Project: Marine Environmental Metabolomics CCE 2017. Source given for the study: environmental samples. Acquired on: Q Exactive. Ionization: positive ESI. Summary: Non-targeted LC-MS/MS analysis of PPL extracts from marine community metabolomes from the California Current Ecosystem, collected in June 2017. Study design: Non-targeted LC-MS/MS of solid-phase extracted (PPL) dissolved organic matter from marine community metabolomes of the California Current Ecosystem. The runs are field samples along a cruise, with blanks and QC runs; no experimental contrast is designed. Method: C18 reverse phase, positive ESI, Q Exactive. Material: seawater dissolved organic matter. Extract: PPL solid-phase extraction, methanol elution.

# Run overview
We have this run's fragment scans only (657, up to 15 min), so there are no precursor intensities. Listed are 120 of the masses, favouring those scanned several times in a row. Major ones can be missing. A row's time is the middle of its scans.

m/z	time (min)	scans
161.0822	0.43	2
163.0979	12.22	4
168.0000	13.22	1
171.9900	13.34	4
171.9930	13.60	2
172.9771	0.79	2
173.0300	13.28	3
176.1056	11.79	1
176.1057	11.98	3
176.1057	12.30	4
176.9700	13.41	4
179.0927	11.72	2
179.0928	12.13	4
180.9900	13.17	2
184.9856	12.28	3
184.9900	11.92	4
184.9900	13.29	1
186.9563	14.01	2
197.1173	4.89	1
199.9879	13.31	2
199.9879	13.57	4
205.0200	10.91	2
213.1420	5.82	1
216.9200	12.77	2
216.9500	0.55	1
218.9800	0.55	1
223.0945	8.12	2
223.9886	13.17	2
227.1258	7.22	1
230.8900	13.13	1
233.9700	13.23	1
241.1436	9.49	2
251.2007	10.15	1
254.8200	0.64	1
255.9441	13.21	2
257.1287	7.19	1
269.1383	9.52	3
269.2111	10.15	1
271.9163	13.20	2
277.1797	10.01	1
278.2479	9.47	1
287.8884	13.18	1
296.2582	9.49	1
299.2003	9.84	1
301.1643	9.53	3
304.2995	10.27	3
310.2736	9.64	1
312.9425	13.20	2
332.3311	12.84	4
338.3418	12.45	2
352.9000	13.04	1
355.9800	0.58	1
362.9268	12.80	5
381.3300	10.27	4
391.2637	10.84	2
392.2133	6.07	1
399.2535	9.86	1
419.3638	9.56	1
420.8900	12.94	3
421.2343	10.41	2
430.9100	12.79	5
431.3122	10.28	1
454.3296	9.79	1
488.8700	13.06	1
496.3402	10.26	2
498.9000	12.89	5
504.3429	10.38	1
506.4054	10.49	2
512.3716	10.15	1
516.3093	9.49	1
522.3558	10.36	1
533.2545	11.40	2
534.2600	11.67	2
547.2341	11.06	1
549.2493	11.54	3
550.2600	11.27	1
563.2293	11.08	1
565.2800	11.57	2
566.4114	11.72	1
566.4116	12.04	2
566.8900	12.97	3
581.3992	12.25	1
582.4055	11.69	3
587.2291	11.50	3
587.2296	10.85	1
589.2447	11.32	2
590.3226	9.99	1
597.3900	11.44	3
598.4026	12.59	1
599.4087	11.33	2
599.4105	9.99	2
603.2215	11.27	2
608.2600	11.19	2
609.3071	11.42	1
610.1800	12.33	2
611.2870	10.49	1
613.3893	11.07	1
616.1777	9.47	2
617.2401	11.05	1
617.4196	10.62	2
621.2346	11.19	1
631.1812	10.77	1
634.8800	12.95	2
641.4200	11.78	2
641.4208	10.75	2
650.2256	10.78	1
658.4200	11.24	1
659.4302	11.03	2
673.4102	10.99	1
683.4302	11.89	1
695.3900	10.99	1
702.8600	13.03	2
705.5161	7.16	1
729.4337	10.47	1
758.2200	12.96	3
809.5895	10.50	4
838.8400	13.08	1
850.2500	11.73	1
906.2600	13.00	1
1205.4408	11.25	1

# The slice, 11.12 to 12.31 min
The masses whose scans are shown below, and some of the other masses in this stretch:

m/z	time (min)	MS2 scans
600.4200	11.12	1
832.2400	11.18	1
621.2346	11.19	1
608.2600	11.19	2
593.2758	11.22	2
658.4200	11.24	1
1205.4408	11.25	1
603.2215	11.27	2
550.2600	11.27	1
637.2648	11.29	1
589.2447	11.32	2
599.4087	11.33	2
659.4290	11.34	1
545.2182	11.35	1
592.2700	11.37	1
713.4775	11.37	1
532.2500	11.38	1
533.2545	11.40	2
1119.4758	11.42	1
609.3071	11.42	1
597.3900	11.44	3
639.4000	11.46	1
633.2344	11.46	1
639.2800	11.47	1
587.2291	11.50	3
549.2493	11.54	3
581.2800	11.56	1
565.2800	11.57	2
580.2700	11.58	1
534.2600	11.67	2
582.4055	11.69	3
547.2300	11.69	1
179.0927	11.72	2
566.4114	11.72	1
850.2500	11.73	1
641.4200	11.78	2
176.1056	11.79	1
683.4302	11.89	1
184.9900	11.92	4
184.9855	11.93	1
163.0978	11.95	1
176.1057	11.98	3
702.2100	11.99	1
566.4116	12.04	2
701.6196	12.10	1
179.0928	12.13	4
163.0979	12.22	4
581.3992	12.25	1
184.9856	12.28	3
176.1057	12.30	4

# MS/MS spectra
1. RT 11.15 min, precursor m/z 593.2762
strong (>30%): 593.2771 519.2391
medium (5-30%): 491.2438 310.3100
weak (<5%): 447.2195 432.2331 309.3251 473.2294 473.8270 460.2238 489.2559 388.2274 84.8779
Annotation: Ion C35H37N4O5+, likely [M+H]+ of C35H36N4O5; structure open. Confidence 0.97. Likely class: Tetrapyrroles and derivatives.
Peak formulas, by exact mass: 388.2274: C26H30NO2+ | 432.2331: C31H30NO+ | 447.2195: C29H27N4O+ | 460.2238: C27H30N3O4+ | 491.2438: C31H31N4O2+ | 519.2391: C32H31N4O3+ loss of C3H6O2 | 593.2771: precursor

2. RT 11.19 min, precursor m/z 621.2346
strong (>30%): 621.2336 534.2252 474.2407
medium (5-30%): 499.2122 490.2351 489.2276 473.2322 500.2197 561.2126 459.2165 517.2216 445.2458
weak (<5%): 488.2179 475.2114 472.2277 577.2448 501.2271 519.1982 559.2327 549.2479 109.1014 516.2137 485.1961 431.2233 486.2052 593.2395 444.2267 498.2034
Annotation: Neutral losses: C2H4O2 to 561.2126. Fragments with one fitting formula: 109.1014 C8H13+. No formula scored well. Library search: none.

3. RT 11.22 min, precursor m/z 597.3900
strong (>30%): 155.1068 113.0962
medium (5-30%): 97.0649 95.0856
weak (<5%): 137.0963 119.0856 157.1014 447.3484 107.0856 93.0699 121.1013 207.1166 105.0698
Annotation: Fragments with one fitting formula: 155.1068 C9H15O2+, 113.0962 C7H13O+, 97.0649 C6H9O+, 95.0856 C7H11+. No formula scored well. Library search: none.

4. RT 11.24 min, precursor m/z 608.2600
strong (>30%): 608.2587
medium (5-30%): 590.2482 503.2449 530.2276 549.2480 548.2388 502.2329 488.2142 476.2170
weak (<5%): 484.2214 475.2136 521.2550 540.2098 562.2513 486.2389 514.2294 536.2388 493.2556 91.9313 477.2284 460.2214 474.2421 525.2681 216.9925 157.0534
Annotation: Best formula C31H32F3N7O3 as [M+H]+; not identified further.
Peak formulas, by exact mass: 476.2170: C25H29F3N3O3+ | 477.2284: C30H29N4O2+ | 488.2142: C29H28F2N3O2+ | 502.2329: C27H31F3N3O3+ | 503.2449: C29H32FN4O3+ | 530.2276: C29H27F3N7+ loss of C2H6O3 | 548.2388: C29H29F3N7O+ loss of C2H4O2 | 562.2513: C30H32F2N6O3+• | 590.2482: C31H31F3N7O2+ loss of H2O | 608.2587: precursor

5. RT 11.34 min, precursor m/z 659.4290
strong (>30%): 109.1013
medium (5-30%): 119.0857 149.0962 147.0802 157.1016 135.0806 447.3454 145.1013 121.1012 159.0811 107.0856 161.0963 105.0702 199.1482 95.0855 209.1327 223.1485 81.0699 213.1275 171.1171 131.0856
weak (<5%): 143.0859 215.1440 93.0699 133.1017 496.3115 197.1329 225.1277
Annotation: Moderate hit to Fucoxanthin, CC(=O)OC1CC(C)(C)C(=C=CC(C)=CC=CC(C)=CC=CC=C(C)C=CC=C(C)C(=O)CC23OC2(C)CC(O)CC3(C)C)C(C)(O)C1; C42H58O6 as [M+H]+. The formula is firmer than the structure.
Peak formulas, by exact mass: 81.0699: C6H9+ | 93.0699: C7H9+ | 95.0855: C7H11+ | 105.0702: C8H9+ | 107.0856: C8H11+ | 109.1013: C8H13+ | 119.0857: C9H11+ | 121.1012: C9H13+ | 131.0856: C10H11+ | 133.1017: C10H13+ | 135.0806: C9H11O+ | 143.0859: C11H11+ | 145.1013: C11H13+ | 147.0802: C10H11O+ | 149.0962: C10H13O+ | 157.1016: C12H13+ | 159.0811: C11H11O+ | 161.0963: C11H13O+ | 171.1171: C13H15+ | 197.1329: C15H17+ | 199.1482: C15H19+ | 209.1327: C16H17+ | 213.1275: C15H17O+ | 215.1440: C15H19O+ | 223.1485: C17H19+ | 225.1277: C16H17O+

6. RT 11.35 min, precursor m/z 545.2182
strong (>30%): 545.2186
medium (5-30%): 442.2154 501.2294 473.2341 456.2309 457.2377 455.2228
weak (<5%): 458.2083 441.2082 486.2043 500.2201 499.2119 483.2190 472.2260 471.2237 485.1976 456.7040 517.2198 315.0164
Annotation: Neutral losses: CO2 to 501.2294, CH2O2 to 499.2119, C2H4O2 to 485.1976. No formula scored well. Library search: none.

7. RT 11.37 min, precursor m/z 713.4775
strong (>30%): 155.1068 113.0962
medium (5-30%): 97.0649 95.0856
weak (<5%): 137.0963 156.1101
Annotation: Ranked ion formulas (unconfirmed): C46H65O6+ 0.59. If right, neutral C46H64O6, [M+H]+. Assuming C46H65O6+: fragment formulas: 155.1068 C9H15O2+, 113.0962 C7H13O+, 97.0649 C6H9O+, 95.0856 C7H11+. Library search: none.

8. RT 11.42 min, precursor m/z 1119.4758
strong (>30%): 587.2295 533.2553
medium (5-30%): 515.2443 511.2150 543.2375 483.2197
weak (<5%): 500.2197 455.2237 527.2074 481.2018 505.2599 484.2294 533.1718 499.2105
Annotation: Ion formula probably C66H64N8NaO8+. This ion alone may not settle the call. Some main peaks are unassigned, so the spectrum may be mixed.

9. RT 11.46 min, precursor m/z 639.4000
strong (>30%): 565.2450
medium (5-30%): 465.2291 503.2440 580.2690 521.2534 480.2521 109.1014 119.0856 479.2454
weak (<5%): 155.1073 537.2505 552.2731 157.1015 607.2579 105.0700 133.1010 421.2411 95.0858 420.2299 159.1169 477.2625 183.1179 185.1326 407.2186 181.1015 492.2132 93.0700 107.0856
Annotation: Fragments with one fitting formula: 119.0856 C9H11+, 109.1014 C8H13+. No formula scored well. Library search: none.

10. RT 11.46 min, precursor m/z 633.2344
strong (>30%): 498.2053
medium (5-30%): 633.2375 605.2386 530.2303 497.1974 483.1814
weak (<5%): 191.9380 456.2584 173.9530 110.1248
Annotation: Neutral losses: CO to 605.2386. Ranked ion formulas (unconfirmed): C35H37O11+ 0.63. If right, neutral C35H36O11, [M+H]+. Assuming C35H37O11+: peaks explained: 605.2386 C34H37O10+, 497.1974 C31H29O6+, 483.1814 C30H27O6+. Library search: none.

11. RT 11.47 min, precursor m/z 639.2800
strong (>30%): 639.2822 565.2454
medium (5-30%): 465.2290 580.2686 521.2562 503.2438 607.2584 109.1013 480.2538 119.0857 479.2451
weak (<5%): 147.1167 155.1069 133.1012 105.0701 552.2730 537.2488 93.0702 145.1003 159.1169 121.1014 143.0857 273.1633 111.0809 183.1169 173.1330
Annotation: Ion formula probably C36H39N4O7+. Confidence 0.61.
Peak formulas, by exact mass: 109.1013: C8H13+ | 119.0857: C9H11+ | 479.2451: C30H31N4O2+ | 480.2538: C32H34NO3+ | 521.2562: C32H33N4O3+ | 565.2454: C33H33N4O5+ loss of C3H6O2 | 639.2822: precursor

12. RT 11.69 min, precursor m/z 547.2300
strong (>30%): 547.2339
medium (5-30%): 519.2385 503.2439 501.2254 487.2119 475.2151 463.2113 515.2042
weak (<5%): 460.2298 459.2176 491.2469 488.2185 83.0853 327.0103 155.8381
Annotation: Neutral losses: CH4O to 515.2042, CH2O2 to 501.2254. Fragments with one fitting formula: 83.0853 C6H11+. No formula scored well. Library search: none.

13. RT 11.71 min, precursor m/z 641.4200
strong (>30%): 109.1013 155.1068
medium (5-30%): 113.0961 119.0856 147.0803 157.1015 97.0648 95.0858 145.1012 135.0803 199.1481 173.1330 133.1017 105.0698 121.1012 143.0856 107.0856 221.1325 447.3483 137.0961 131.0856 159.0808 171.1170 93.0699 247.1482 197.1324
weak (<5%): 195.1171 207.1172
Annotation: The ion is C42H57O5+. Confidence 0.97. Likely class: Prenol lipids.
Peak formulas, by exact mass: 93.0699: C7H9+ | 95.0858: C7H11+ | 97.0648: C6H9O+ | 105.0698: C8H9+ | 107.0856: C8H11+ | 109.1013: C8H13+ | 113.0961: C7H13O+ | 119.0856: C9H11+ | 121.1012: C9H13+ | 131.0856: C10H11+ | 133.1017: C10H13+ | 135.0803: C9H11O+ | 137.0961: C9H13O+ | 143.0856: C11H11+ | 145.1012: C11H13+ | 147.0803: C10H11O+ | 155.1068: C9H15O2+ | 157.1015: C12H13+ | 159.0808: C11H11O+ | 171.1170: C13H15+ | 173.1330: C13H17+ | 195.1171: C15H15+ | 197.1324: C15H17+ | 199.1481: C15H19+ | 207.1172: C16H15+ | 221.1325: C17H17+ | 247.1482: C19H19+ | 447.3483: C28H47O4+

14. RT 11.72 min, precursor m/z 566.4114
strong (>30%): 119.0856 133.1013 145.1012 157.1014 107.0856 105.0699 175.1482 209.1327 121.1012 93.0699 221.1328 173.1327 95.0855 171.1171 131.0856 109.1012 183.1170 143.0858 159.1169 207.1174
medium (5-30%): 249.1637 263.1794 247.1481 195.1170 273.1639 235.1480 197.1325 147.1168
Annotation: Fragments with one fitting formula: 173.1327 C13H17+, 171.1171 C13H15+, 159.1169 C12H15+, 157.1014 C12H13+, 147.1168 C11H15+, 145.1012 C11H13+, 143.0858 C11H11+, 133.1013 C10H13+, 131.0856 C10H11+, 121.1012 C9H13+, 119.0856 C9H11+, 109.1012 C8H13+, 107.0856 C8H11+, 105.0699 C8H9+, 95.0855 C7H11+, 93.0699 C7H9+. Ranked ion formulas (unconfirmed): C38H52N3O+ 0.45. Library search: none.

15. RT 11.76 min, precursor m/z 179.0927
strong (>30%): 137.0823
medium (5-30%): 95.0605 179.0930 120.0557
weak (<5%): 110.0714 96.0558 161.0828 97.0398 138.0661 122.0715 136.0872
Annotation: The ion is C8H11N4O+. Confidence 1.00.
Peak formulas, by exact mass: 95.0605: C5H7N2+ loss of C3H4N2O | 120.0557: C6H6N3+ loss of C2H5NO | 137.0823: C6H9N4+ loss of C2H2O | 179.0930: precursor

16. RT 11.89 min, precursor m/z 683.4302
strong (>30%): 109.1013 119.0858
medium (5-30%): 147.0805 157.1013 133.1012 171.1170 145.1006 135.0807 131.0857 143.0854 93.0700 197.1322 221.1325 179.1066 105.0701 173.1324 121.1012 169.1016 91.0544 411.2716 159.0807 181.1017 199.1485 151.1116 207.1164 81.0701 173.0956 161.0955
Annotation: C42H60NaO6+ fits the precursor's mass; [M+Na]+ of C42H60O6. Structure not assigned.
Peak formulas, by exact mass: 81.0701: C6H9+ | 91.0544: C7H7+ | 93.0700: C7H9+ | 105.0701: C8H9+ | 109.1013: C8H13+ | 119.0858: C9H11+ | 121.1012: C9H13+ | 131.0857: C10H11+ | 133.1012: C10H13+ | 135.0807: C9H11O+ | 143.0854: C11H11+ | 145.1006: C11H13+ | 147.0805: C10H11O+ | 151.1116: C10H15O+ | 157.1013: C12H13+ | 159.0807: C11H11O+ | 161.0955: C11H13O+ | 169.1016: C13H13+ | 171.1170: C13H15+ | 173.0956: C12H13O+ | 173.1324: C13H17+ | 179.1066: C11H15O2+ | 181.1017: C14H13+ | 197.1322: C15H17+ | 199.1485: C15H19+ | 207.1164: C16H15+ | 221.1325: C17H17+ | 411.2716: C21H40NaO6+

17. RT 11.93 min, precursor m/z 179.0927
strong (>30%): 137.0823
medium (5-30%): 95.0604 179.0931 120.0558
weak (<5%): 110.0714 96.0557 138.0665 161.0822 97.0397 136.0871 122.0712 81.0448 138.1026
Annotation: The ion is C8H11N4O+. Confidence 1.00.
Peak formulas, by exact mass: 95.0604: C5H7N2+ loss of C3H4N2O | 120.0558: C6H6N3+ loss of C2H5NO | 137.0823: C6H9N4+ loss of C2H2O | 179.0931: precursor

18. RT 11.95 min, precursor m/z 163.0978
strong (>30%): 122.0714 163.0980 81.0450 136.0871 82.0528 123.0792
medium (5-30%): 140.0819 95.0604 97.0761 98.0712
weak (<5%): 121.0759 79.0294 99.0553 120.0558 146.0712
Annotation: The ion is C8H11N4+. Confidence 1.00.
Peak formulas, by exact mass: 81.0450: C4H5N2+ loss of C4H6N2 | 95.0604: C5H7N2+ loss of C3H4N2 | 97.0761: C5H9N2+ loss of C3H2N2 | 98.0712: C4H8N3+ loss of C4H3N | 122.0714: C6H8N3+ loss of C2H3N | 123.0792: C6H9N3+• | 136.0871: C7H10N3+ loss of HCN | 163.0980: precursor

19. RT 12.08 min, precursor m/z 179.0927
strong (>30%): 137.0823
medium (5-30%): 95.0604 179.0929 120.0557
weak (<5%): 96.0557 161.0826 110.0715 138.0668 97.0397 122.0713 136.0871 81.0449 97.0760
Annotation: The ion is C8H11N4O+. Confidence 1.00.
Peak formulas, by exact mass: 95.0604: C5H7N2+ loss of C3H4N2O | 120.0557: C6H6N3+ loss of C2H5NO | 137.0823: C6H9N4+ loss of C2H2O | 179.0929: precursor

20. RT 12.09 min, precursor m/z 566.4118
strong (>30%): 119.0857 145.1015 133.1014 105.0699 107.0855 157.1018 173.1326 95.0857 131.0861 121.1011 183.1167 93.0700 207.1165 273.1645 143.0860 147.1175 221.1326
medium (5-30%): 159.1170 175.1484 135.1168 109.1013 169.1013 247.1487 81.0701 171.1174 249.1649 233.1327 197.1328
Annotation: Fragments with one fitting formula: 173.1326 C13H17+, 171.1174 C13H15+, 169.1013 C13H13+, 159.1170 C12H15+, 157.1018 C12H13+, 147.1175 C11H15+, 145.1015 C11H13+, 143.0860 C11H11+, 135.1168 C10H15+, 133.1014 C10H13+, 131.0861 C10H11+, 121.1011 C9H13+, 119.0857 C9H11+, 109.1013 C8H13+, 107.0855 C8H11+, 105.0699 C8H9+, 95.0857 C7H11+, 93.0700 C7H9+, 81.0701 C6H9+. Ranked ion formulas (unconfirmed): C38H52N3O+ 0.08. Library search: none.

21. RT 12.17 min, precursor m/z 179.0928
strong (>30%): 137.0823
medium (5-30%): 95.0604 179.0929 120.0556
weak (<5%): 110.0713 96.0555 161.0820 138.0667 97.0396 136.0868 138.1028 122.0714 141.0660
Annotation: The ion is C8H11N4O+. Confidence 1.00.
Peak formulas, by exact mass: 95.0604: C5H7N2+ loss of C3H4N2O | 120.0556: C6H6N3+ loss of C2H5NO | 137.0823: C6H9N4+ loss of C2H2O | 179.0929: precursor

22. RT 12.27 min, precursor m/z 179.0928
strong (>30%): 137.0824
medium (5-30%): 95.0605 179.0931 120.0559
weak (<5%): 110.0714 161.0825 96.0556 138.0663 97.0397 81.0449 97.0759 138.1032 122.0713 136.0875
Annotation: The ion is C8H11N4O+. Confidence 1.00.
Peak formulas, by exact mass: 95.0605: C5H7N2+ loss of C3H4N2O | 120.0559: C6H6N3+ loss of C2H5NO | 137.0824: C6H9N4+ loss of C2H2O | 179.0931: precursor

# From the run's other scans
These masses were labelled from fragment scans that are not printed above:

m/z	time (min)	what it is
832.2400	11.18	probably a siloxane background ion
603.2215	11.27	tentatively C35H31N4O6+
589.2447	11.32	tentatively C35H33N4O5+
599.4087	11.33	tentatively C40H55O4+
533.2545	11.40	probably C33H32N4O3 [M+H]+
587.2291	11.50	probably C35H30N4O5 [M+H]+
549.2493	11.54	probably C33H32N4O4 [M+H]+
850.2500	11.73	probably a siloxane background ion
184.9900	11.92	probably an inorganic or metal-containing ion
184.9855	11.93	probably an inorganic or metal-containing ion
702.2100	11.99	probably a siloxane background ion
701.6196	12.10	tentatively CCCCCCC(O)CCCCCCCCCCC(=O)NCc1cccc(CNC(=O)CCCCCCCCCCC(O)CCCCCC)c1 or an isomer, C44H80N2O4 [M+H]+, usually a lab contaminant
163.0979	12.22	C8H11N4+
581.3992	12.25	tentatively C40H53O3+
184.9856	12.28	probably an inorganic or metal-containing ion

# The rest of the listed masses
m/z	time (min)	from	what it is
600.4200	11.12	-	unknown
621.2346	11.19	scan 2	unknown
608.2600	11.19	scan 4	probably C31H32F3N7O3 [M+H]+
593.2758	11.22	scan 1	probably C35H36N4O5 [M+H]+
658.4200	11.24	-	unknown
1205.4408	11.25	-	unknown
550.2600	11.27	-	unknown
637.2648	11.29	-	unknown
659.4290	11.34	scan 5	tentatively Fucoxanthin or an isomer, C42H58O6 [M+H]+
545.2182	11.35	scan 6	unknown
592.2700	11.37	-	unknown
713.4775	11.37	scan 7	unknown
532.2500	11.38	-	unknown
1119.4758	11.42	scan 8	tentatively C66H64N8NaO8+ (the spectrum may be mixed)
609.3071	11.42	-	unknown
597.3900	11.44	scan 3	unknown
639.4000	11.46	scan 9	unknown
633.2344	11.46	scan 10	unknown
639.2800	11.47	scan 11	tentatively C36H39N4O7+
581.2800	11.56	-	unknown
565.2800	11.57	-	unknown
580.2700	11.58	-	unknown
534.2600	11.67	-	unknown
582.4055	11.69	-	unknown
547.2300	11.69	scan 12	unknown
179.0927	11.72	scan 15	C8H11N4O+
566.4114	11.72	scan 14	unknown
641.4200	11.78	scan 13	C42H57O5+
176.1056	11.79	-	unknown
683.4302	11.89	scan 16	probably C42H60O6 [M+Na]+
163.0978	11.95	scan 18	C8H11N4+
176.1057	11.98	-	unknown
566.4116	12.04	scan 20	unknown
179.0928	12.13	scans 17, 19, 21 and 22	C8H11N4O+
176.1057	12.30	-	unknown